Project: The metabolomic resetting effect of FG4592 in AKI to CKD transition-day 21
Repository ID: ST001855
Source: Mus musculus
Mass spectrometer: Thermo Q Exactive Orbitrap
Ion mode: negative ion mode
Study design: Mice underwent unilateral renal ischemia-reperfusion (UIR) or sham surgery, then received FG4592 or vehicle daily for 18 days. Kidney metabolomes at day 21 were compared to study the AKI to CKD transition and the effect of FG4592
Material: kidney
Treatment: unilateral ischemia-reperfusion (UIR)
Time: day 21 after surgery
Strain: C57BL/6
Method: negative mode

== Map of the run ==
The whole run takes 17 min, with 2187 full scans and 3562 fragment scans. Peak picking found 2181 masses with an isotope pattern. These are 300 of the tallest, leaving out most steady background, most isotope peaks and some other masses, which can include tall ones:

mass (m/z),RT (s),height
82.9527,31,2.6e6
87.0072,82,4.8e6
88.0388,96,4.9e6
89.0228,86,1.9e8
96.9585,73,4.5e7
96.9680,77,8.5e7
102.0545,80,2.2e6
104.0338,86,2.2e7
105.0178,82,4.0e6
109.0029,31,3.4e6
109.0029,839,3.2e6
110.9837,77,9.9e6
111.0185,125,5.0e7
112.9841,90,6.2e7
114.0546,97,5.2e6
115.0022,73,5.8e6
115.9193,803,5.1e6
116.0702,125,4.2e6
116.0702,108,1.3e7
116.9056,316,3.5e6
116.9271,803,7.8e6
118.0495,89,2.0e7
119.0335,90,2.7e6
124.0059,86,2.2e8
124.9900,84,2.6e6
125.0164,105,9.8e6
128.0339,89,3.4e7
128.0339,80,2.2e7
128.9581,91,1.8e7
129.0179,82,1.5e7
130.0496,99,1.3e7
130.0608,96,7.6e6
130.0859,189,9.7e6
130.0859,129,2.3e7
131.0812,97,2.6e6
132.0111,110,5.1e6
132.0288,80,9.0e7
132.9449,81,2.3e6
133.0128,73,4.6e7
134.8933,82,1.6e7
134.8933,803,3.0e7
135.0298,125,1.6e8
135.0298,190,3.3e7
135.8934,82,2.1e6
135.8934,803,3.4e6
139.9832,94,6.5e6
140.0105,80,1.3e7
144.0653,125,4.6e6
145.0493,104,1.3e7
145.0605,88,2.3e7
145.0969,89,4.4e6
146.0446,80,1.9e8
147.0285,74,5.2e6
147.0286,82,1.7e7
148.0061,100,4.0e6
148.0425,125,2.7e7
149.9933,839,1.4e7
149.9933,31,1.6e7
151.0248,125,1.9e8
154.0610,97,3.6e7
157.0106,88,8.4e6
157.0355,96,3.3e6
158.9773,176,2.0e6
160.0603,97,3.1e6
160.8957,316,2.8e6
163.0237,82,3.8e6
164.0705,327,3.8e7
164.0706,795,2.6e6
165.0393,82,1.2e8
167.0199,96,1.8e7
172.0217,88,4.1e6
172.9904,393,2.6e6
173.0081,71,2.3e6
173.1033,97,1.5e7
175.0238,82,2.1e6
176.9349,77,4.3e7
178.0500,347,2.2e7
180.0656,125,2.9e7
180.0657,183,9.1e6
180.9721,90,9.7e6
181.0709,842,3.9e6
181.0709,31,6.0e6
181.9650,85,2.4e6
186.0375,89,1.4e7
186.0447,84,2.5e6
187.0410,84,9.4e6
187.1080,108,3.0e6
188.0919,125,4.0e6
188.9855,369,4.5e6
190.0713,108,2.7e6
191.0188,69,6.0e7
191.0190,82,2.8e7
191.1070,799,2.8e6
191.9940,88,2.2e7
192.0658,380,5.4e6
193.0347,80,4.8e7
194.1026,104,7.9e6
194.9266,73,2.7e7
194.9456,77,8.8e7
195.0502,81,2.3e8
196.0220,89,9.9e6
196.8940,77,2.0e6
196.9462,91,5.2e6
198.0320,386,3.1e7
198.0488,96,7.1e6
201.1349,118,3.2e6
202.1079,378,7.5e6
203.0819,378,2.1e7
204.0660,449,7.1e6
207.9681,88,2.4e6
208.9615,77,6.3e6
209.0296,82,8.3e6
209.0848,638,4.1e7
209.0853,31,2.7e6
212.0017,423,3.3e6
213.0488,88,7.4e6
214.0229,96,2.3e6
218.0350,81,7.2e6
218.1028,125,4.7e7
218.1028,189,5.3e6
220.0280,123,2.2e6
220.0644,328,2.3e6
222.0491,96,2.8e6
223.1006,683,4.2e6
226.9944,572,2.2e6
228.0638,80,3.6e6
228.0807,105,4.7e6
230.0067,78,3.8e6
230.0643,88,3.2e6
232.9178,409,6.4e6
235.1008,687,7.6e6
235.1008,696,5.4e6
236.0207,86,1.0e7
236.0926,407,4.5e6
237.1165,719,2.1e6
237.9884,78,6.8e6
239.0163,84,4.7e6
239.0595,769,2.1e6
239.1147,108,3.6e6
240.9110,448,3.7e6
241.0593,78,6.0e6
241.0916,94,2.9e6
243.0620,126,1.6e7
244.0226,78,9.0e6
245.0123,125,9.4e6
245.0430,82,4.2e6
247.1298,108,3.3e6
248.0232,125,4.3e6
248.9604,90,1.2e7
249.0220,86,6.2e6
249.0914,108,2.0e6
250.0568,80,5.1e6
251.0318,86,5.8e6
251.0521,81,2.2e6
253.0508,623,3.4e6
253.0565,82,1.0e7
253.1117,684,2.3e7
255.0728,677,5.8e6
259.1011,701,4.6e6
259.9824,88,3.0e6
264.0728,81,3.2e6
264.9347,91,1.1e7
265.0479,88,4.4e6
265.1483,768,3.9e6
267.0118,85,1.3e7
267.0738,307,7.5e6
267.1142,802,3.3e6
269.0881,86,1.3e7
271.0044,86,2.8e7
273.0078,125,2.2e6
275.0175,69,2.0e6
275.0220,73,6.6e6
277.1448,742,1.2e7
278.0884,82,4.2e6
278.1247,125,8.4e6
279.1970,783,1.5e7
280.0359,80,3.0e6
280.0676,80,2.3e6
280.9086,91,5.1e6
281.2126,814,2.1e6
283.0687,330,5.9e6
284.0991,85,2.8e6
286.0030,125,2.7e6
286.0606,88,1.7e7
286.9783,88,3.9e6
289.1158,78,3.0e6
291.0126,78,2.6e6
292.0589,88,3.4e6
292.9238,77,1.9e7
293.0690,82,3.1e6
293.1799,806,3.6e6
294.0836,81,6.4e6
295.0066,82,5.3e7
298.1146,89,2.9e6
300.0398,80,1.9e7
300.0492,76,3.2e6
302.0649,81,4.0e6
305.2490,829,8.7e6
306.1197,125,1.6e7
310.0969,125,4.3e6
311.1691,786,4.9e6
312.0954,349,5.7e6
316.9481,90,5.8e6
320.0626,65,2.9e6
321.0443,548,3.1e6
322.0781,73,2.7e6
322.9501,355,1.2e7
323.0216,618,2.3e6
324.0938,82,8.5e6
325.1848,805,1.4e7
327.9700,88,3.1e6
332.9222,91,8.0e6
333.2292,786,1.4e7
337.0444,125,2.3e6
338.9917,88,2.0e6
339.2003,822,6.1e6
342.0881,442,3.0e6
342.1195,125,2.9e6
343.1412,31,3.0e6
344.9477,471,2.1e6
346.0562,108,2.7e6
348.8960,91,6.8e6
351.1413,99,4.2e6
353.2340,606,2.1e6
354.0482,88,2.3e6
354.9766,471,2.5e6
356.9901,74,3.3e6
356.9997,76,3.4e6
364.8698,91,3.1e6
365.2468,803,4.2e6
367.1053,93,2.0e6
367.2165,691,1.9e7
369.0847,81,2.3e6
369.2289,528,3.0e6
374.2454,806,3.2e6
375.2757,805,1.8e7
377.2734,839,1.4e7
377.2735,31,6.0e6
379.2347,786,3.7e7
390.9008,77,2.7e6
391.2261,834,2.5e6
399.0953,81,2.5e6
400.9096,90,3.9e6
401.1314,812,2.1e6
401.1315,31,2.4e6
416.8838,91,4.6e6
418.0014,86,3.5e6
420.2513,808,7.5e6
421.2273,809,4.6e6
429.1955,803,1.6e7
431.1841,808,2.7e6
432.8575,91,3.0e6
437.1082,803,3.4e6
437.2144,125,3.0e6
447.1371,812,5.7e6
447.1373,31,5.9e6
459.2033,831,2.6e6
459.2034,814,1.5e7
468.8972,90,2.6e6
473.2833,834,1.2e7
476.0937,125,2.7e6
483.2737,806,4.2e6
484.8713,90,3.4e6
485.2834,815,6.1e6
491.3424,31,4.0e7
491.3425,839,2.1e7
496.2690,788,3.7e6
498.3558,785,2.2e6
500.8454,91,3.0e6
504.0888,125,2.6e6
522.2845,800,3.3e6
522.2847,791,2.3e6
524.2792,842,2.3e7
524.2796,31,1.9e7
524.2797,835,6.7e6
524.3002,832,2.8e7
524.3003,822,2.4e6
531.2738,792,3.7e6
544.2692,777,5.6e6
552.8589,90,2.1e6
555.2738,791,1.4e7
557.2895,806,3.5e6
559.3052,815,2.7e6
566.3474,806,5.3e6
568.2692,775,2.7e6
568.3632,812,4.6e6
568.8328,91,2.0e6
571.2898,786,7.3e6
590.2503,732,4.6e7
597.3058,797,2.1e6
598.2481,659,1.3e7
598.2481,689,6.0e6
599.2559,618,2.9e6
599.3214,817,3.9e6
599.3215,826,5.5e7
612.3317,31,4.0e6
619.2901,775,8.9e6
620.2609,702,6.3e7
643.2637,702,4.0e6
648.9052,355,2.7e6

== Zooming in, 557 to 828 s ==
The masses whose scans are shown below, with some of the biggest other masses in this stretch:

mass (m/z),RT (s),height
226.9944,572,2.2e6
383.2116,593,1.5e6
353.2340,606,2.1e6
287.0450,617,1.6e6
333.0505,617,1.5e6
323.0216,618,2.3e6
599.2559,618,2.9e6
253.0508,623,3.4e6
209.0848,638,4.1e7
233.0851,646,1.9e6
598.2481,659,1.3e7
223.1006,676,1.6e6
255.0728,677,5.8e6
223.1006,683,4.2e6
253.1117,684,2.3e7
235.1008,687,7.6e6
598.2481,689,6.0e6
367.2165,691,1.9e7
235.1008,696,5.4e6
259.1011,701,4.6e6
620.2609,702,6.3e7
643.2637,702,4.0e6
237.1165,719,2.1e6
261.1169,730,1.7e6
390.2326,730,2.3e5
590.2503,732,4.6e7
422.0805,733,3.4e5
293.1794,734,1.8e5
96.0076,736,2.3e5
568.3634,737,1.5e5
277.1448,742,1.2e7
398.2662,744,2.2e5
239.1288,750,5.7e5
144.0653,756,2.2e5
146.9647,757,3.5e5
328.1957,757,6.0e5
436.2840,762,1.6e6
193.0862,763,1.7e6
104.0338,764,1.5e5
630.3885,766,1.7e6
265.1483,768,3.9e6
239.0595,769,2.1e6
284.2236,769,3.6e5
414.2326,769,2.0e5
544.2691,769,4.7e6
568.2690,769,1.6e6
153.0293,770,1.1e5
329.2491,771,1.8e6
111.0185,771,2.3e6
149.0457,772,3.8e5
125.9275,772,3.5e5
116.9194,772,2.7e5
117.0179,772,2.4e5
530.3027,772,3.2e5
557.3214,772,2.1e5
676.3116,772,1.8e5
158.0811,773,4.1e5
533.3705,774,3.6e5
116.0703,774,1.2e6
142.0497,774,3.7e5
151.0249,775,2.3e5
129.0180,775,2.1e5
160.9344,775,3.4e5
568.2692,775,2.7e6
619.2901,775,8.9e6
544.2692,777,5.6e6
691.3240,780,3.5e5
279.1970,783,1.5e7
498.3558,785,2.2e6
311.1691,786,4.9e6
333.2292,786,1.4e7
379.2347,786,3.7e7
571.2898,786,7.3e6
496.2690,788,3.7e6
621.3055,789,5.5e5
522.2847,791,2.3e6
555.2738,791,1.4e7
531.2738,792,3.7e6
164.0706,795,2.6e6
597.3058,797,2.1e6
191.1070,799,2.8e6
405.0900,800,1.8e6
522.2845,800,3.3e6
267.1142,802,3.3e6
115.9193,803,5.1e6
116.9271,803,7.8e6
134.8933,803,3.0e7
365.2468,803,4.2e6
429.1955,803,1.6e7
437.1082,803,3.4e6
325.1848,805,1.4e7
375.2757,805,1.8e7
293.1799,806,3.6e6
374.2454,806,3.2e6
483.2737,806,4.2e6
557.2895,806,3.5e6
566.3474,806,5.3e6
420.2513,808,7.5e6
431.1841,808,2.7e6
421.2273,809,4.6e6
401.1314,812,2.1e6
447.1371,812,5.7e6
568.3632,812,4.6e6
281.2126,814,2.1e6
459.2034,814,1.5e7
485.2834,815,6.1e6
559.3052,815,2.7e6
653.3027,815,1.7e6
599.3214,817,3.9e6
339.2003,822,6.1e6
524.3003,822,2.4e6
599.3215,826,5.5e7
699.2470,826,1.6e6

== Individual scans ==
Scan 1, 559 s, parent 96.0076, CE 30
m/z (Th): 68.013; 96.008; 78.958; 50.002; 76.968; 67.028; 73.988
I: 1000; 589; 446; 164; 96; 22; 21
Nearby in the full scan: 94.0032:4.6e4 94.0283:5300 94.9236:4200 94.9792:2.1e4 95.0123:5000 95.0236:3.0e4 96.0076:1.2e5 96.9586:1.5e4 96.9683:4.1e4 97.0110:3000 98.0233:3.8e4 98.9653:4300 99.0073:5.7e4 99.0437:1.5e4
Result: Losses from the precursor: CO to 68.013, CH2O2 to 50.002. Fragments with one fitting formula: 68.013 C3H2NO-. Formula: undetermined. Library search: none.

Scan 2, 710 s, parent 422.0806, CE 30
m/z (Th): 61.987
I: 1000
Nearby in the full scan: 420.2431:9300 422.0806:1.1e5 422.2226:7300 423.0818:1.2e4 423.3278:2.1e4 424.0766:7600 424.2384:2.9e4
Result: Reads as inorganic or metal-containing ion.

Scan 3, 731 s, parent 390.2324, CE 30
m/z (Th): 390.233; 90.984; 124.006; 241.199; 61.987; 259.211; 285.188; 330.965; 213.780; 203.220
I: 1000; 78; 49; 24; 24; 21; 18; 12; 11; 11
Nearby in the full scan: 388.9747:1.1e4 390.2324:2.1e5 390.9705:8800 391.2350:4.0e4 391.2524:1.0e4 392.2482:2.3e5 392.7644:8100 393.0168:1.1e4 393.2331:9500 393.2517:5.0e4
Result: Tentative formulas, best first: C19H36NO5S-, score 0.19. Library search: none.

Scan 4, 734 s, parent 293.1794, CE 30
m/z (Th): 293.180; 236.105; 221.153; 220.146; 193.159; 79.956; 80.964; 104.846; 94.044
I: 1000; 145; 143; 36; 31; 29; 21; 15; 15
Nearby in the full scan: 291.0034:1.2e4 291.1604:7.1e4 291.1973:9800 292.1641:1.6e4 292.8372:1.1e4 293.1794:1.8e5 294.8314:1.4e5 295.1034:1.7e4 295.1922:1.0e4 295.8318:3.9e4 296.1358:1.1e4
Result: Tentative formulas, best first: C14H29O4S-, score 0.49. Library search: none.

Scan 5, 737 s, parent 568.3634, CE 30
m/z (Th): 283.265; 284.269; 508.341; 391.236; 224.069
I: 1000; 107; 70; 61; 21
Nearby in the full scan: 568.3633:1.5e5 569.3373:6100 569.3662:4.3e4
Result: [M+HCOO]- of LPC 18:0, C26H54NO7P.
Peak assignments: 283.265 = C18H35O2-

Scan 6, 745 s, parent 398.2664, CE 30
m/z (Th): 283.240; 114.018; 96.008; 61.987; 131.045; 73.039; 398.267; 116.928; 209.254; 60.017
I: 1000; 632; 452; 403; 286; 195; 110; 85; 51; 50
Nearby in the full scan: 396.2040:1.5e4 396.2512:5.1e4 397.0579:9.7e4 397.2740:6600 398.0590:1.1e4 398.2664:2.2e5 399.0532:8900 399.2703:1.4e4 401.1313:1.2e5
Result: Ion formula C20H36N3O5-; adduct and structure open.
Peak assignments: 73.039 = C2H5N2O-; 96.008 = C4H2NO2-; 114.018 = C4H4NO3-; 131.045 = C4H7N2O3-; 283.240 = C16H31N2O2-; 398.267 = C20H36N3O5- precursor

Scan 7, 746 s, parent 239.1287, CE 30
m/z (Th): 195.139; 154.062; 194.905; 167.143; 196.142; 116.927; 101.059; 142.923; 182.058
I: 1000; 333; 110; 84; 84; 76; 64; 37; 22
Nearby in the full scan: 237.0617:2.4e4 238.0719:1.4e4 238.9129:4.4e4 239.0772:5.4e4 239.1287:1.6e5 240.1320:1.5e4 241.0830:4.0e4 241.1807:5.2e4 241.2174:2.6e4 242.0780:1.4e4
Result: Ion C13H19O4-, likely [M-H]- of C13H20O4; structure open.
Structure candidates for C13H20O4 [M-H]-, most likely first: CC(C)CC(=O)C1=C(O)C(CC(C)C)OC1=O: 0.07; CC(C)(C)C(=O)C1(O)OC(=O)C=C1C(C)(C)C (in silico): 0.07; other: 0.86
Peak assignments: 101.059 = C5H9O2-; 167.143 = C11H19O-; 195.139 = C12H19O2-

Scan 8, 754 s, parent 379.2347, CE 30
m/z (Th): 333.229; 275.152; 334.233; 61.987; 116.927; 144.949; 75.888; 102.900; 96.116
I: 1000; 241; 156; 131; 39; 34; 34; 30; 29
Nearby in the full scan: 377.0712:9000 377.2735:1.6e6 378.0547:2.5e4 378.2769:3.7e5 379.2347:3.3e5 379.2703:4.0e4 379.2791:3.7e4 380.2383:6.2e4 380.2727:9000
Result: Losses from the precursor: CH2O2 to 333.229. Tentative formulas, best first: C19H31N4O4-, score 0.24. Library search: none.

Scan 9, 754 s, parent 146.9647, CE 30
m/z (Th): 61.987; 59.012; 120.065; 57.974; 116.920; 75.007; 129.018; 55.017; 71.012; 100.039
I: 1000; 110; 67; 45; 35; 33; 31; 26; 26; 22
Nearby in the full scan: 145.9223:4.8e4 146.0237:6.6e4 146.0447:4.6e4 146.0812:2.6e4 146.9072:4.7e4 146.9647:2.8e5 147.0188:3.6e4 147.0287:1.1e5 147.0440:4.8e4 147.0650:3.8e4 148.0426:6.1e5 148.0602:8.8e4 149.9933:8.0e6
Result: Formula: undetermined. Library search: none. The spectrum may be mixed.

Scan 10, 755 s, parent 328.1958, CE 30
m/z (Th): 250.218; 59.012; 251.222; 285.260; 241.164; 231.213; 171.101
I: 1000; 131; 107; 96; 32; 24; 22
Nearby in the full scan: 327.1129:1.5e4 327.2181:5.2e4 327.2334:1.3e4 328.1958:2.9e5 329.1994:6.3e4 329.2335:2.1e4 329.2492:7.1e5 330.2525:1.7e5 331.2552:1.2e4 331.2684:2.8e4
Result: Fragments with one fitting formula: 59.012 C2H3O2-. Tentative formulas, best first: C17H30NO3S-, score 0.23. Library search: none.

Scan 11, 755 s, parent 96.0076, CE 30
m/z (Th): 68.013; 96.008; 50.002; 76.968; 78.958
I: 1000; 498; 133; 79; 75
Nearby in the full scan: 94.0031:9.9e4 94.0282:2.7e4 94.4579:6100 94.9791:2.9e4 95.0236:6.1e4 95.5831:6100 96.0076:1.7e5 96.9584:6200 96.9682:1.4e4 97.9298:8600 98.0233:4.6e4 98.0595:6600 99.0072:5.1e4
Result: Losses from the precursor: CO to 68.013, CH2O2 to 50.002. Fragments with one fitting formula: 68.013 C3H2NO-. Formula: undetermined. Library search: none.

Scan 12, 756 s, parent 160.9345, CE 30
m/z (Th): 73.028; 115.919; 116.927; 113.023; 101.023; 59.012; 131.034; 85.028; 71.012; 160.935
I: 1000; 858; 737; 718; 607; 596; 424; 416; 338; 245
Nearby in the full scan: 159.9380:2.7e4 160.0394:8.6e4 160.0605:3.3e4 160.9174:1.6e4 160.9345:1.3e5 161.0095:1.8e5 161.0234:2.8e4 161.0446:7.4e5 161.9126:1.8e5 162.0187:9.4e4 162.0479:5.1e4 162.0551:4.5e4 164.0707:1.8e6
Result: Formula: undetermined. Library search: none. The spectrum may be mixed.

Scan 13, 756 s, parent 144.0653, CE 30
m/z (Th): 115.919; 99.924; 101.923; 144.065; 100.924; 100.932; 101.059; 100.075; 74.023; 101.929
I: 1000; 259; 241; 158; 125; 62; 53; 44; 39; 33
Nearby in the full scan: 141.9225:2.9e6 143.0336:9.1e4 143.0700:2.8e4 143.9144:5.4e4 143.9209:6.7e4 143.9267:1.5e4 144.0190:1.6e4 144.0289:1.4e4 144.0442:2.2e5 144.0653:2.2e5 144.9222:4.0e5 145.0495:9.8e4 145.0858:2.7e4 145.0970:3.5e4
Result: Ion C6H10NO3-, likely [M-H]- of C6H11NO3; structure open. Some main peaks are unassigned, so the spectrum may be mixed. The spectrum may be mixed.

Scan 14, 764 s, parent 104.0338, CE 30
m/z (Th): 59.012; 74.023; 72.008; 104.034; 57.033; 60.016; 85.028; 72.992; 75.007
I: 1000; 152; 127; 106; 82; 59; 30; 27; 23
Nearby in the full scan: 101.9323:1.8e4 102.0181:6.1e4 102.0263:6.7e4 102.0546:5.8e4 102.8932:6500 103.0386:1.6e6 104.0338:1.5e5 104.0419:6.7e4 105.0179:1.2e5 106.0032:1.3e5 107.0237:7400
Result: Losses from the precursor: CH2O to 74.023, CH4O to 72.008, CH3NO to 59.012. Tentative formulas, best first: C3H6NO3-, score 0.74. The first would be C3H7NO3 as [M-H]-. Under C3H6NO3-: assigned ions: 74.023 C2H4NO2-, 72.008 C2H2NO2-, 59.012 C2H3O2-. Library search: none.

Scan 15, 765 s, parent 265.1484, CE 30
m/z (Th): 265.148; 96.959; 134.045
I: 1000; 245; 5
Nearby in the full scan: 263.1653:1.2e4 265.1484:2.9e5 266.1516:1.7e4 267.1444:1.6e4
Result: Likely Dodecyl sulfate, CCCCCCCCCCCCOS(=O)(=O)O or a close isomer (C12H26O4S, [M-H]-). Class: Organic sulfuric acids and derivatives.
Peak assignments: 96.959 = HO4S-; 265.148 = C12H25O4S- precursor

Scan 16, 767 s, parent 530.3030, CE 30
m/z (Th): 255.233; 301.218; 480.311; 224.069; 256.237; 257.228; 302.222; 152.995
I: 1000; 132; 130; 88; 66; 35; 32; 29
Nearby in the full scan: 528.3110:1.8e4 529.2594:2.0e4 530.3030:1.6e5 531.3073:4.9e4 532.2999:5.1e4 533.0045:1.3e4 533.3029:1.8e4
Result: Probably LPC 16:0, C24H50NO7P, as [M+Cl]-. A better scan would help confirm this.
Peak assignments: 255.233 = C16H31O2-

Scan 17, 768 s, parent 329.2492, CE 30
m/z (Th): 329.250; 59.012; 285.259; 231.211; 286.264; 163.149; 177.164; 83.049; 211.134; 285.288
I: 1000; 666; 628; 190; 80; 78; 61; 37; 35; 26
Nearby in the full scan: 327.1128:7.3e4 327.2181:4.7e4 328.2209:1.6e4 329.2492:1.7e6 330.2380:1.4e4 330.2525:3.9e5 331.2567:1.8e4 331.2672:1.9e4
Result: Losses from the precursor: CO2 to 285.259. Tentative formulas, best first: C22H33O2-, score 0.85. The first would be C22H34O2 as [M-H]-. Under C22H33O2-: fragment formulas: 285.259 C21H33-, 231.211 C17H27-, 177.164 C13H21-, 163.149 C12H19-, 83.049 C5H7O-, 59.012 C2H3O2-. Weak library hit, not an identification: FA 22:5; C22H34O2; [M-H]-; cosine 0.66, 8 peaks.

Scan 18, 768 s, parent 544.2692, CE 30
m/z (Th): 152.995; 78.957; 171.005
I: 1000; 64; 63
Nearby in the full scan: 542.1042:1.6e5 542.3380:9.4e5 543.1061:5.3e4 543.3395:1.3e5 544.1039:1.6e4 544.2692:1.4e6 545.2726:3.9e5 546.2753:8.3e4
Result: Tentatively the lipid LPS 20:4 (C26H44NO9P, [M-H]-).
Peak assignments: 78.957 = O3P-; 152.995 = C3H6O5P-

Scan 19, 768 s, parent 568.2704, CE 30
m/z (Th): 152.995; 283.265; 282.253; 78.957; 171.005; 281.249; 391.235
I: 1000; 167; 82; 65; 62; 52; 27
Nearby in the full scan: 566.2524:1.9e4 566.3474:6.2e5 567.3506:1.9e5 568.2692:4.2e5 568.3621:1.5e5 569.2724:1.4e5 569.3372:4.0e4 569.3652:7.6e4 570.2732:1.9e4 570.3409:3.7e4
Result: Tentatively the lipid LPS 22:6 (C28H44NO9P, [M-H]-).
Peak assignments: 78.957 = O3P-; 152.995 = C3H6O5P-; 281.249 = C18H33O2-; 283.265 = C18H35O2-

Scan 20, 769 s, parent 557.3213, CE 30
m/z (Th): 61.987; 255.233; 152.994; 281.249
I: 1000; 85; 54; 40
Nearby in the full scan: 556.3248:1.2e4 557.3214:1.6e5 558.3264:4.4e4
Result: Elutes with scan 16, and the two masses fit one molecule, C24H50NO7P, as [M+Cl]- there and [M+NO3]- here. Going by this scan only: Tentative formulas, best first: C31H45N2O7-, score 0.08. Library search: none.

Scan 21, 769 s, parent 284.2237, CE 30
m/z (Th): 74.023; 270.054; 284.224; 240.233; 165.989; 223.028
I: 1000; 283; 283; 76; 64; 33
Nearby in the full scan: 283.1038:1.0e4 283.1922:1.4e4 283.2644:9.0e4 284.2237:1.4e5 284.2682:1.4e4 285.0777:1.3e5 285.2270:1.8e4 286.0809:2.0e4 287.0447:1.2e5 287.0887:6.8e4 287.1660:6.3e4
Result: Tentative formulas, best first: C16H30NO3-, score 0.55. The first would be C16H31NO3 as [M-H]-. Under C16H30NO3-: fragments: 240.233 C15H30NO-, 74.023 C2H4NO2-. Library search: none.

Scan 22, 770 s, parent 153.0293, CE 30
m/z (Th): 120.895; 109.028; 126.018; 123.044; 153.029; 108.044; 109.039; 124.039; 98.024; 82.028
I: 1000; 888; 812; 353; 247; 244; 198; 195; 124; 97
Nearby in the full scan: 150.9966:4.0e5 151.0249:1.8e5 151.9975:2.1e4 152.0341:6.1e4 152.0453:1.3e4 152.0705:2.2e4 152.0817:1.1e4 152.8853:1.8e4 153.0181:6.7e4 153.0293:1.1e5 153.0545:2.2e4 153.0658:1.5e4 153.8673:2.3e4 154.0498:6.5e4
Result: Best ion formula, uncertain: C6H5N2O3-. This ion alone may not settle the call. The spectrum may be mixed.

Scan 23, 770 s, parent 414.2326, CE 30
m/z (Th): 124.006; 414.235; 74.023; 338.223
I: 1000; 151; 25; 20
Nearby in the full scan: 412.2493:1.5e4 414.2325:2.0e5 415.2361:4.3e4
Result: Tentative formulas, best first: C21H36NO5S-, score 0.13. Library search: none.

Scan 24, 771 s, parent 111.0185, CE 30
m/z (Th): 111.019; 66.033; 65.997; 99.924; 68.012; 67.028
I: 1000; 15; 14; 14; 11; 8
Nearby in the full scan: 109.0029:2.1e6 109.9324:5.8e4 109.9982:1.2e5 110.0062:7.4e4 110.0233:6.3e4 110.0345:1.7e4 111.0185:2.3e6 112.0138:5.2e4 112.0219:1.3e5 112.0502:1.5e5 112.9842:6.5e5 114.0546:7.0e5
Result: Ion C4H3N2O2-, likely [M-H]- of C4H4N2O2; structure open.
Structure candidates for C4H4N2O2 [M-H]-, most likely first: 4-hydroxy-1H-pyrimidin-6-one, O=c1cc(O)nc[nH]1: 0.14; Uracil, O=c1cc[nH]c(=O)[nH]1: 0.10; other: 0.76
Peak assignments: 65.997 = C3NO-; 67.028 = C3H3N2-; 68.012 = C3H2NO-; 111.019 = C4H3N2O2- precursor

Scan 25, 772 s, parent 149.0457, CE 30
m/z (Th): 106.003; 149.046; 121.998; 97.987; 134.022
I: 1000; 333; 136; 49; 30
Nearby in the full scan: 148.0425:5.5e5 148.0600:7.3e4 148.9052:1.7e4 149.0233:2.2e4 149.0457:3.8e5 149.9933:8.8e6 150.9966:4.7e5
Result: Ion formula C5H9O5-; adduct and structure open. This ion alone may not settle the call. Some main peaks are unassigned, so the spectrum may be mixed.

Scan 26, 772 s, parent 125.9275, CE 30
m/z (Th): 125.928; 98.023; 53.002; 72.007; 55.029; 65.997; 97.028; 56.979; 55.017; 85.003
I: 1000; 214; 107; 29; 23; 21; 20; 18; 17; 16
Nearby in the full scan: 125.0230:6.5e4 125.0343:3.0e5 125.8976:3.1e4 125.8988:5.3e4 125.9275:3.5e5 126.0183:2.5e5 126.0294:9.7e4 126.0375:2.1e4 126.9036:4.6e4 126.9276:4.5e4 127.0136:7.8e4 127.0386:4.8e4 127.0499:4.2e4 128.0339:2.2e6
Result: Formula: undetermined. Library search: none. The spectrum may be mixed.

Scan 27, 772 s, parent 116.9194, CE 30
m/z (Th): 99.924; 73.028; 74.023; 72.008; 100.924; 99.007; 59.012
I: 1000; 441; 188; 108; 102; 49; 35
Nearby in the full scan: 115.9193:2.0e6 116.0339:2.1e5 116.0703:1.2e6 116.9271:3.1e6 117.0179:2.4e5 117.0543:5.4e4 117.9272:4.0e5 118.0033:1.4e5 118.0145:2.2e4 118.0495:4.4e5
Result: Formula: undetermined. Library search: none. The spectrum may be mixed.

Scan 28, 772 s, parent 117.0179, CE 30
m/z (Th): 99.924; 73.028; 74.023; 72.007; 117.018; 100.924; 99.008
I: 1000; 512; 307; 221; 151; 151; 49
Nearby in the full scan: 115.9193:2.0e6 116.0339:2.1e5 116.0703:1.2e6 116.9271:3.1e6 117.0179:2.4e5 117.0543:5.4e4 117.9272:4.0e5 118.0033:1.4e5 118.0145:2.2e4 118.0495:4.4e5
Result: Ion formula C4H5O4-; adduct and structure open. A better scan would help confirm this. The spectrum may be mixed.

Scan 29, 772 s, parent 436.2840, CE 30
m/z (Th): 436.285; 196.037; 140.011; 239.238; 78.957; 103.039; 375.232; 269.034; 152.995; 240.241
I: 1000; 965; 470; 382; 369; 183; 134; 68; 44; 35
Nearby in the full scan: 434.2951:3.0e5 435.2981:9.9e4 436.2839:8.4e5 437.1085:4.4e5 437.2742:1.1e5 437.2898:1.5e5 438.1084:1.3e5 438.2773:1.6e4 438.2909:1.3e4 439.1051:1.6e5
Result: Ion formula C21H43NO6P-; adduct and structure open.
Peak assignments: 78.957 = O3P-; 103.039 = C4H7O3-; 140.011 = C2H7NO4P-; 152.995 = C3H6O5P-; 239.238 = C16H31O-

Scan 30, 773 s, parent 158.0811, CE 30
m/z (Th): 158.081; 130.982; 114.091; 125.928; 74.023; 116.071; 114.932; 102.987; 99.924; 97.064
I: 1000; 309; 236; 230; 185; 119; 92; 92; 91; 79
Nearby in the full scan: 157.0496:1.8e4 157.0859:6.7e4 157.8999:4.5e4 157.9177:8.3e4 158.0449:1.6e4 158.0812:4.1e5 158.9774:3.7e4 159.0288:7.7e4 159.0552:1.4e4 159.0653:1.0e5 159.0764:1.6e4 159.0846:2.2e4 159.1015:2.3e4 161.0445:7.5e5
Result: Best ion formula, uncertain: C7H12NO3-.

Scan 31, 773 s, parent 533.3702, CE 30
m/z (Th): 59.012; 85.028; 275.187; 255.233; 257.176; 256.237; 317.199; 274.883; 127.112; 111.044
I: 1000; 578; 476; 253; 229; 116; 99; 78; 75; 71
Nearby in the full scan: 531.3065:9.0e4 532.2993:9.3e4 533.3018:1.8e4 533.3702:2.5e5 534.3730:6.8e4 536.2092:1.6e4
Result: Fragments with one fitting formula: 59.012 C2H3O2-. Tentative formulas, best first: C27H54N2O6P-, score 0.19. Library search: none.

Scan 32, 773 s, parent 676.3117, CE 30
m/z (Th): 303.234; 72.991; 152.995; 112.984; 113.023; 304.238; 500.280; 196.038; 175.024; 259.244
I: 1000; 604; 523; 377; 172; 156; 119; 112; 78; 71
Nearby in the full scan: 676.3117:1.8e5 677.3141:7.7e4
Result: Losses from the precursor: C6H8O6 to 500.280. Fragments with one fitting formula: 72.991 C2HO3-. Formula: undetermined. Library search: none.

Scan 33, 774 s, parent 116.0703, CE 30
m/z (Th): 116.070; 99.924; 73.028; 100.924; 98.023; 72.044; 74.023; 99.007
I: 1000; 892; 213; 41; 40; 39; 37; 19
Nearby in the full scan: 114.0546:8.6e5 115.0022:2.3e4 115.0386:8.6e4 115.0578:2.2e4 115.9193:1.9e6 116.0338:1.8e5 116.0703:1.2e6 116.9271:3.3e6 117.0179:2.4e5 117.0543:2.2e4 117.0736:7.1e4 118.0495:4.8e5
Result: Ion formula C5H10NO2-; adduct and structure open. The spectrum may be mixed.

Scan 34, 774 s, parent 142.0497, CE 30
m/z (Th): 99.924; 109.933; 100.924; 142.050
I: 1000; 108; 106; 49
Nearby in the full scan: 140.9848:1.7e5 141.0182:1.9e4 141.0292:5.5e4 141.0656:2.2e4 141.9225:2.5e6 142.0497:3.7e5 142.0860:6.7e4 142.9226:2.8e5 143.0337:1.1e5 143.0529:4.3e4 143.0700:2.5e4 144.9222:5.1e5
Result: Reads as inorganic or metal-containing ion. The spectrum may be mixed.

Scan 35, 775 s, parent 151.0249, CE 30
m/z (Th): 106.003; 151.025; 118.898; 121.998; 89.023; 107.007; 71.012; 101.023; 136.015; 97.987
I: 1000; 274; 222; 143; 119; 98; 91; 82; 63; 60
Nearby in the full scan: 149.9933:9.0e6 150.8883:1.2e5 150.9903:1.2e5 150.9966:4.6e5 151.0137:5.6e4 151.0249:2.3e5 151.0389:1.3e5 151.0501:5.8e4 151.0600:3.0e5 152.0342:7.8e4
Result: Losses from the precursor: CH3NO to 106.003. Tentative formulas, best first: C5H3N4O2-, score 0.96. Under C5H3N4O2-: assigned ions: 121.998 C4N3O2-, 106.003 C4N3O-. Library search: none. The spectrum may be mixed.

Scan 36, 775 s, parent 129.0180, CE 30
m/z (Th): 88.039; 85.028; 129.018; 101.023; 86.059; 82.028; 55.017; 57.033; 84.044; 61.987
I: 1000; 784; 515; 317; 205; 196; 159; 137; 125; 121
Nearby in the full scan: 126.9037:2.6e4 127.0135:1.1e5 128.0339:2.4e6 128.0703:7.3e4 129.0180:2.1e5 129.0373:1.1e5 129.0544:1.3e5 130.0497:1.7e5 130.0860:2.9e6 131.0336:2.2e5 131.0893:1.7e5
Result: Best ion formula, uncertain: C5H5O4-. May be an in-source fragment. The spectrum may be mixed.

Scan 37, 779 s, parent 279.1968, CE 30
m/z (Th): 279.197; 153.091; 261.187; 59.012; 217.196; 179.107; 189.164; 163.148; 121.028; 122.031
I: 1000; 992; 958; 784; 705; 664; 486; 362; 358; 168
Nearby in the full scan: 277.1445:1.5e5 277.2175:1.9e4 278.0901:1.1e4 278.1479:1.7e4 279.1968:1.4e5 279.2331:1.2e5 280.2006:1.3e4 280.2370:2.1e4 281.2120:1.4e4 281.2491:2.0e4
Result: Tentatively the lipid FA 17:3;O (C17H28O3, [M-H]-).
Peak assignments: 59.012 = C2H3O2-; 121.028 = C7H5O2-; 153.091 = C9H13O2-; 163.148 = C12H19-; 179.107 = C11H15O2-; 189.164 = C14H21-; 217.196 = C16H25-; 261.187 = C17H25O2-; 279.197 = C17H27O3- precursor

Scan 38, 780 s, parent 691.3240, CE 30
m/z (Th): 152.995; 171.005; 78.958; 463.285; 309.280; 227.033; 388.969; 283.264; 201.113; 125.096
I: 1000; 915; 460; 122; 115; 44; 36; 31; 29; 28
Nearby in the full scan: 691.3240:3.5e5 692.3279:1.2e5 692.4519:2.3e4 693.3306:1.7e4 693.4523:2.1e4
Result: Tentative formulas, best first: C36H52O11P-, score 0.41; C29H56O16P-, score 0.32. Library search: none.

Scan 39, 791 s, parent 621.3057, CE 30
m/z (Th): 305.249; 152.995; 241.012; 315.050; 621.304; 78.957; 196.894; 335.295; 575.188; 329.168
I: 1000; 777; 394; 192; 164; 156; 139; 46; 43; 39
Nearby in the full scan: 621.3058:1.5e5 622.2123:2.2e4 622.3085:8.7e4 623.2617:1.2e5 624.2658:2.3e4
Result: Tentatively the lipid LPI 20:3 (C29H51O12P, [M-H]-).
Peak assignments: 78.957 = O3P-; 152.995 = C3H6O5P-; 305.249 = C20H33O2-; 315.050 = C16H11O7-; 335.295 = C22H39O2-; 621.304 = C29H50O12P- precursor

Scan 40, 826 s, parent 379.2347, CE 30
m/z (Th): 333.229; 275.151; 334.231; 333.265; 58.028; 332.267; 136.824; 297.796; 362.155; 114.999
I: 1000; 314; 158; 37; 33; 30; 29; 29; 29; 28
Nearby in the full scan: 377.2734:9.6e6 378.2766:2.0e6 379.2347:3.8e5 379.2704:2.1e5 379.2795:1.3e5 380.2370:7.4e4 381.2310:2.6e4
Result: Losses from the precursor: CH2O2 to 333.229. Tentative formulas, best first: C24H31N2O2-, score 0.30. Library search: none.

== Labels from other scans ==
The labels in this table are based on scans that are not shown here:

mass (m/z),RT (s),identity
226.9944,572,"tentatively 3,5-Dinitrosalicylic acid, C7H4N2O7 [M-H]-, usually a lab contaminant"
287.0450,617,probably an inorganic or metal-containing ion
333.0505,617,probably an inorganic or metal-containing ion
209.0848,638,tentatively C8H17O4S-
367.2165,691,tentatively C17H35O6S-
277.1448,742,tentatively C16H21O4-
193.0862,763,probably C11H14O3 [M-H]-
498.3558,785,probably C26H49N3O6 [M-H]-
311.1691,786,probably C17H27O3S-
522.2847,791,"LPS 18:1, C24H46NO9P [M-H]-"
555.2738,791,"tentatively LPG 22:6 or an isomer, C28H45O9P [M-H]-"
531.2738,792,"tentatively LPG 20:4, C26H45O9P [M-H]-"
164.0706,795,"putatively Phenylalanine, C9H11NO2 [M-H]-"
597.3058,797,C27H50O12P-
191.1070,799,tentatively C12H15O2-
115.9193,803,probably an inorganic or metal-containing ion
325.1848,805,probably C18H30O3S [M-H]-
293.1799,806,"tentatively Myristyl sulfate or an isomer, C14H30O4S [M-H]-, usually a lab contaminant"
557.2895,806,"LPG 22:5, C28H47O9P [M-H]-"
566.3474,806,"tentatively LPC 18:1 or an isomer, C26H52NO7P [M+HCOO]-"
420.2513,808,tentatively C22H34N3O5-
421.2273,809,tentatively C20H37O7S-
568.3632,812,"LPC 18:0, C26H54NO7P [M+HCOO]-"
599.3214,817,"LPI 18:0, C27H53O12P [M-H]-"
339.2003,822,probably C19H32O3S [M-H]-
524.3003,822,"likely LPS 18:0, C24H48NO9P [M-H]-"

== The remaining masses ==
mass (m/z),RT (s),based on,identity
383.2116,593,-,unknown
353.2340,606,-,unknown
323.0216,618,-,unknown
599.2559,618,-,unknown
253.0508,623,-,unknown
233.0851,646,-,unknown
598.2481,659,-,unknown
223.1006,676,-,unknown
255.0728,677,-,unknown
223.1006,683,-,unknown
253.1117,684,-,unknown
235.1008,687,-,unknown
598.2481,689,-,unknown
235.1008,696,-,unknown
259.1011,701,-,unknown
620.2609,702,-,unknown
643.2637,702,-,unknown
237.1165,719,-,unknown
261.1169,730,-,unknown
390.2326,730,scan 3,unknown
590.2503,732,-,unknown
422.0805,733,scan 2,probably an inorganic or metal-containing ion
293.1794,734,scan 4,unknown
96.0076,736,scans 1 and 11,unknown
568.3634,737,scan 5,"LPC 18:0, C26H54NO7P [M+HCOO]-"
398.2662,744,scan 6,C20H36N3O5-
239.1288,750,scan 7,probably C13H20O4 [M-H]-
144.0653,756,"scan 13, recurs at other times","probably C6H11NO3 [M-H]- (the spectrum may be mixed) (perhaps background, or a peak's tail)"
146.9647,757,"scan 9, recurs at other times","unknown (perhaps background, or a peak's tail)"
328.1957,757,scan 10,unknown
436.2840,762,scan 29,C21H43NO6P-
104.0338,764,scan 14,unknown
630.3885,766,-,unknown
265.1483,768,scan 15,"likely Dodecyl sulfate or an isomer, C12H26O4S [M-H]-, usually a lab contaminant"
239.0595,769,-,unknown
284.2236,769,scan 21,unknown
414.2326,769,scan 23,unknown
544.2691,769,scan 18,"tentatively LPS 20:4, C26H44NO9P [M-H]-"
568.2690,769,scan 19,"tentatively LPS 22:6, C28H44NO9P [M-H]-"
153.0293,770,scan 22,tentatively C6H5N2O3- (the spectrum may be mixed)
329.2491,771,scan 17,unknown
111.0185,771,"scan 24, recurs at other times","probably C4H4N2O2 [M-H]- (perhaps background, or a peak's tail)"
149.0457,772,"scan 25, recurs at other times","probably C5H9O5- (the spectrum may be mixed) (perhaps background, or a peak's tail)"
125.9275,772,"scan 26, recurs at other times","unknown (perhaps background, or a peak's tail)"
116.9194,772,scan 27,unknown
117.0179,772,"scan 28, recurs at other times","probably C4H5O4- (the spectrum may be mixed) (perhaps background, or a peak's tail)"
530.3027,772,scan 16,"likely LPC 16:0, C24H50NO7P [M+Cl]-"
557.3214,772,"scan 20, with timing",probably [M+NO3]- of the molecule that gives 530.3027 (likely LPC 16:0)
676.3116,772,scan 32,unknown
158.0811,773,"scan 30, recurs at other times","tentatively C7H12NO3- (perhaps background, or a peak's tail)"
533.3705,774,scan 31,unknown
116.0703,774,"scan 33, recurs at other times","probably C5H10NO2- (the spectrum may be mixed) (perhaps background, or a peak's tail)"
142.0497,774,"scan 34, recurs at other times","probably an inorganic or metal-containing ion (perhaps background, or a peak's tail)"
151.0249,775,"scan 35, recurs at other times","unknown (perhaps background, or a peak's tail)"
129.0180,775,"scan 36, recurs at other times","tentatively C5H5O4- (the spectrum may be mixed) (perhaps background, or a peak's tail)"
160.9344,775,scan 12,unknown
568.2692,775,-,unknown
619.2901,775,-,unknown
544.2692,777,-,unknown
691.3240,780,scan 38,unknown
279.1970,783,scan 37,"tentatively FA 17:3;O, C17H28O3 [M-H]-"
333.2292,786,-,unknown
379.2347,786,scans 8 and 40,unknown
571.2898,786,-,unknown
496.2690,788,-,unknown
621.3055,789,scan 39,"tentatively LPI 20:3, C29H51O12P [M-H]-"
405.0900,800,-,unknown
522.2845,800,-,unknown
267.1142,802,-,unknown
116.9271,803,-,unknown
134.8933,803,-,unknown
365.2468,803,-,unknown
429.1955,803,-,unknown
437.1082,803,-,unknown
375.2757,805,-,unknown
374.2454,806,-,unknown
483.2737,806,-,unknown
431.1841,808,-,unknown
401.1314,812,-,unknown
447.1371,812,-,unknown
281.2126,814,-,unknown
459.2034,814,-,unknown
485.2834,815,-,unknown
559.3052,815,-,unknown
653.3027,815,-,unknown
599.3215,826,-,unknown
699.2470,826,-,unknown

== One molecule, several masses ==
- At 772 s, 2 masses probably come from one molecule, likely LPC 16:0 (C24H50NO7P): 530.3027 [M+Cl]- and 557.3214 [M+NO3]-.